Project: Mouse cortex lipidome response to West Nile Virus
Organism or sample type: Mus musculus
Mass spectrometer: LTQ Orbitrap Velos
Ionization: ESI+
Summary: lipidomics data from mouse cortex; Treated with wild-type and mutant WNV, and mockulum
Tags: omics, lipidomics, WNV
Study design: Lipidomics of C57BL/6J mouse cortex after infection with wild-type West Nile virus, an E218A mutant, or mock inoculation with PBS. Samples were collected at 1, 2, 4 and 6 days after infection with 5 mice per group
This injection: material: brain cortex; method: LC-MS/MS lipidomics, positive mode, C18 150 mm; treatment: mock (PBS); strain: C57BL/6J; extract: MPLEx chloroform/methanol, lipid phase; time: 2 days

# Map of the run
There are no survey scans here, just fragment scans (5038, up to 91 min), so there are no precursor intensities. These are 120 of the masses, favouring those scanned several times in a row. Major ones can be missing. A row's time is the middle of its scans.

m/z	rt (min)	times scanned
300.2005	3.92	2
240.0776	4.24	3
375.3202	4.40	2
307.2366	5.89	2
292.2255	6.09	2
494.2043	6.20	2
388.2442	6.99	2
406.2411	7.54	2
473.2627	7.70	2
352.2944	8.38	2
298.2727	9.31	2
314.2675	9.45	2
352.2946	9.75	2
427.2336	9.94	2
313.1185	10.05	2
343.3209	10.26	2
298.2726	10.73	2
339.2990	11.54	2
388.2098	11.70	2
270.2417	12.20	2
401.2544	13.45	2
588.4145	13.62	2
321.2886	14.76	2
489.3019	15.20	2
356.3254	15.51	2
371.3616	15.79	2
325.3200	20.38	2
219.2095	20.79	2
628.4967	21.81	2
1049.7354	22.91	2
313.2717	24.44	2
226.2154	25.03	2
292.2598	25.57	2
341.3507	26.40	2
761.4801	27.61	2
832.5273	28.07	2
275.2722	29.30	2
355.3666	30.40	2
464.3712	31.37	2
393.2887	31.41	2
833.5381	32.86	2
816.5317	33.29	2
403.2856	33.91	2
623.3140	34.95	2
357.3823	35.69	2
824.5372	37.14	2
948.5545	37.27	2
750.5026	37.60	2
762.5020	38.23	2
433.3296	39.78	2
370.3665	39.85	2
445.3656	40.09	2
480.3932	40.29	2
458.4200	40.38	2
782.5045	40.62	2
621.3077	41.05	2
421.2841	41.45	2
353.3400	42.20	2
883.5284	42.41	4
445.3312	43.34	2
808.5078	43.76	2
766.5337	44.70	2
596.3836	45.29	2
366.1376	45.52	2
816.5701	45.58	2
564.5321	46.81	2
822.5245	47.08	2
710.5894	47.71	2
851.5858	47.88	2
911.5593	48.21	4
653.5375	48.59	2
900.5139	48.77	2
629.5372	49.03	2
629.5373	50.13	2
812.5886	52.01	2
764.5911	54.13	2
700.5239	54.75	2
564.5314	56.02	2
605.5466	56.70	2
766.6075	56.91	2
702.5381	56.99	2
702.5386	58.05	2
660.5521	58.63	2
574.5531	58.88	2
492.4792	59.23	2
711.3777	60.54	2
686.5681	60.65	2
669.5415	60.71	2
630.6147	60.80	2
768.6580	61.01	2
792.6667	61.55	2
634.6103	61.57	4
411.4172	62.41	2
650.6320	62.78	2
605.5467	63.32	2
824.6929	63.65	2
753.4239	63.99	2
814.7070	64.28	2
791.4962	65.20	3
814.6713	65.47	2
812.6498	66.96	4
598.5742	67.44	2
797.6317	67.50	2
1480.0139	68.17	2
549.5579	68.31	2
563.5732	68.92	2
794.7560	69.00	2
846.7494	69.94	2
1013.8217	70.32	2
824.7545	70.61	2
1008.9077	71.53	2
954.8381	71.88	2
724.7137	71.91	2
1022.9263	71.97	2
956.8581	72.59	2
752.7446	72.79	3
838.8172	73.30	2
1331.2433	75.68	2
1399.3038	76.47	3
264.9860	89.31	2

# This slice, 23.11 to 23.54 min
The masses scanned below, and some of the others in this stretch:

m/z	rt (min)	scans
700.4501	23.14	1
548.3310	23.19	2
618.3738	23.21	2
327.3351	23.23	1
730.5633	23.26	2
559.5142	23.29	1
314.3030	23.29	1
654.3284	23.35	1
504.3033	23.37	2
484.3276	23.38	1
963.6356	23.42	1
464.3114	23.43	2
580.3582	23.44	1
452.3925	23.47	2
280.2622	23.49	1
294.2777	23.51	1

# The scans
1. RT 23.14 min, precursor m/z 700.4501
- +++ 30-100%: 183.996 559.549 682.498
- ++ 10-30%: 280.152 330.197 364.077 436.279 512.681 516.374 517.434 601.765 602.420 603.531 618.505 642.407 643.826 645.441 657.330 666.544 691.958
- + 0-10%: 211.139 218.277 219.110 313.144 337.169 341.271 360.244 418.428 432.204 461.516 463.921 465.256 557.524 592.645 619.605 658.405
Best ion formula, uncertain: C37H67NO9P+. This scan alone may not settle the call.

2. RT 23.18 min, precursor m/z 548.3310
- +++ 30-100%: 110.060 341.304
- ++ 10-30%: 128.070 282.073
Low-mass fragments fit 128.070 C6H10NO2+, 110.060 C6H8NO+. Candidate ion formulas, none certain: C27H51NO8P+ 0.42; C29H46N3O7+ 0.08.

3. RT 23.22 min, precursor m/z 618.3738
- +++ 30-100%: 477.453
The ion is C31H57NO9P+. This scan alone may not settle the call. Much of the strong signal is not assigned to this ion.

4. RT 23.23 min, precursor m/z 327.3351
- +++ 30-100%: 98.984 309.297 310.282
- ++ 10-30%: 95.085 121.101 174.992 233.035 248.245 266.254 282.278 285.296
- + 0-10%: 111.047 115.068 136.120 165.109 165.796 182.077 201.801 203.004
Losses from the precursor: C2H7N to 282.278. Low-mass fragments fit 121.101 C9H13+, 95.085 C7H11+.

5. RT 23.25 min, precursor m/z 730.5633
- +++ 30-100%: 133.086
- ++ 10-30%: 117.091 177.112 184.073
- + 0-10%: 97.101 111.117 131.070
Tentatively CCCCCCCCCCCCCCCOCCOCCOCCOCCOCCOCCOCCOCCOCCOCCOCCO or a related isomer (C37H76O12, [M+NH4]+). Likely class: Organooxygen compounds.
Assigned peaks: 97.101 C7H13+; 111.117 C8H15+; 117.091 C6H13O2+; 131.070 C6H11O3+; 133.086 C6H13O3+; 177.112 C8H17O4+

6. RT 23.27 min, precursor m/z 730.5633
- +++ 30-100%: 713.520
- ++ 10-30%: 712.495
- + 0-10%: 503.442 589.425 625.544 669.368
The ion is C37H80NO12+. This scan alone may not settle the call. Much of the strong signal is not assigned to this ion.

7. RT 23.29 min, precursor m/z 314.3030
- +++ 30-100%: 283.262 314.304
The ion is C19H40NO2+.
Assigned peaks: 283.262 C18H35O2+; 314.304 precursor

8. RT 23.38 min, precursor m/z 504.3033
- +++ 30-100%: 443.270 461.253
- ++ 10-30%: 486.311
The ion is C23H48NNaO7P+. This scan alone may not settle the call. Much of the strong signal is not assigned to this ion.

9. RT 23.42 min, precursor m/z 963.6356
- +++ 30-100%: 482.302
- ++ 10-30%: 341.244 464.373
A weak lead: LPE 18:0, C23H48NO7P, [2M+H]+. Another ion of the same compound would help confirm this.
Assigned peaks: 464.373 C28H50NO4+

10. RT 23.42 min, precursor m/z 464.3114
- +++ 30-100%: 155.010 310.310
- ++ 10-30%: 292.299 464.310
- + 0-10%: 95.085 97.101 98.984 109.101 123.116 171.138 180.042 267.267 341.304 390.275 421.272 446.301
Ion C23H47NO6P+, likely [M+H]+ of C23H46NO6P; structure open.
Assigned peaks: 95.085 C7H11+; 97.101 C7H13+; 98.984 H4O4P+; 109.101 C8H13+; 123.116 C9H15+; 155.010 C3H8O5P+; 171.138 C10H19O2+; 180.042 C5H11NO4P+; 267.267 C18H35O+; 292.299 C20H38N+; 310.310 C20H40NO+; 341.304 C21H41O3+; 390.275 C20H41NO4P+; 421.272 C21H42O6P+; 446.301 C23H45NO5P+; 464.310 precursor

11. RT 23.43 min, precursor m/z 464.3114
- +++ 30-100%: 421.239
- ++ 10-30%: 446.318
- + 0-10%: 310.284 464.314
The ion is C23H47NO6P+. This scan alone may not settle the call. Much of the strong signal is not assigned to this ion.

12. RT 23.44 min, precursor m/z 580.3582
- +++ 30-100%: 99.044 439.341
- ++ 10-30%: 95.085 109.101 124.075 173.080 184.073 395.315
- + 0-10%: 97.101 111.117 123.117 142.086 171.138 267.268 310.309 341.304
The ion is C28H55NO9P+.
Assigned peaks: 95.085 C7H11+; 97.101 C7H13+; 99.044 C5H7O2+; 109.101 C8H13+; 111.117 C8H15+; 123.117 C9H15+; 124.075 C7H10NO+; 142.086 C7H12NO2+; 171.138 C10H19O2+; 173.080 C8H13O4+; 184.073 C5H15NO4P+; 267.268 C18H35O+; 310.309 C20H40NO+; 341.304 C21H41O3+; 395.315 C24H43O4+; 439.341 C26H47O5+

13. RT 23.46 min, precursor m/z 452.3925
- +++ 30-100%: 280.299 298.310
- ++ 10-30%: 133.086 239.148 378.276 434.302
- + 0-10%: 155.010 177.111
Best ion formula, uncertain: C24H54NO6+.

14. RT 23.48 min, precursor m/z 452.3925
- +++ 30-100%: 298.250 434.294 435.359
Best ion formula, uncertain: C24H54NO6+. This scan alone may not settle the call. Much of the strong signal is not assigned to this ion.

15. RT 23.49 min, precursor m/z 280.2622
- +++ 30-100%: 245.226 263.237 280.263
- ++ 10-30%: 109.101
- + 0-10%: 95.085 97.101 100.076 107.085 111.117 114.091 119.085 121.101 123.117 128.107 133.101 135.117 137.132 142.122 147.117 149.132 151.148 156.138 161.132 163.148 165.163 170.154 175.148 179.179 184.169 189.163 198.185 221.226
Ion C18H34NO+, likely [M+H]+ of C18H33NO; structure open.
Assigned peaks: 95.085 C7H11+; 97.101 C7H13+; 100.076 C5H10NO+; 107.085 C8H11+; 109.101 C8H13+; 111.117 C8H15+; 114.091 C6H12NO+; 119.085 C9H11+; 121.101 C9H13+; 123.117 C9H15+; 128.107 C7H14NO+; 133.101 C10H13+; 135.117 C10H15+; 137.132 C10H17+; 142.122 C8H16NO+; 147.117 C11H15+; 149.132 C11H17+; 151.148 C11H19+; 156.138 C9H18NO+; 163.148 C12H19+; 165.163 C12H21+; 170.154 C10H20NO+; 179.179 C13H23+; 184.169 C11H22NO+; 198.185 C12H24NO+; 221.226 C16H29+; 245.226 C18H29+; 263.237 C18H31O+; 280.263 precursor

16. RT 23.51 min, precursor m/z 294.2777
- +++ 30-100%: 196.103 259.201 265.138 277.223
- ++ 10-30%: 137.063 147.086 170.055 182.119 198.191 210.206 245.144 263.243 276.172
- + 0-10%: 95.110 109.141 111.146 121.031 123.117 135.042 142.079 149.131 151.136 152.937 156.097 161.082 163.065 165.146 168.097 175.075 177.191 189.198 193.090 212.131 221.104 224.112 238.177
Best ion formula, uncertain: C19H36NO+. This scan alone may not settle the call. Much of the strong signal is not assigned to this ion.

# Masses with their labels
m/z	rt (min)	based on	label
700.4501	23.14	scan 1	tentatively C37H67NO9P+
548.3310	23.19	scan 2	unknown
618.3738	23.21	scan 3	probably C31H57NO9P+ (the spectrum may be mixed)
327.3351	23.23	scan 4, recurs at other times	unknown (perhaps background, or a peak's tail)
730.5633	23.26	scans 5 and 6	tentatively CCCCCCCCCCCCCCCOCCOCCOCCOCCOCCOCCOCCOCCOCCOCCOCCO or an isomer, C37H76O12 [M+NH4]+, usually a lab contaminant
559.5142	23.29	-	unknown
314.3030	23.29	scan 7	C19H40NO2+
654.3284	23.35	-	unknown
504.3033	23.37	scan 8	probably C23H48NNaO7P+ (the spectrum may be mixed)
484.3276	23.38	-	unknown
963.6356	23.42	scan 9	tentatively LPE 18:0, C23H48NO7P [2M+H]+
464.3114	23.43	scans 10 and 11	probably C23H46NO6P [M+H]+
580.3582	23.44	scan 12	C28H55NO9P+
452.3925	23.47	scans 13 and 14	tentatively C24H54NO6+
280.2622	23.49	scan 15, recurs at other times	probably C18H33NO [M+H]+ (perhaps background, or a peak's tail)
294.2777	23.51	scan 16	tentatively C19H36NO+ (the spectrum may be mixed)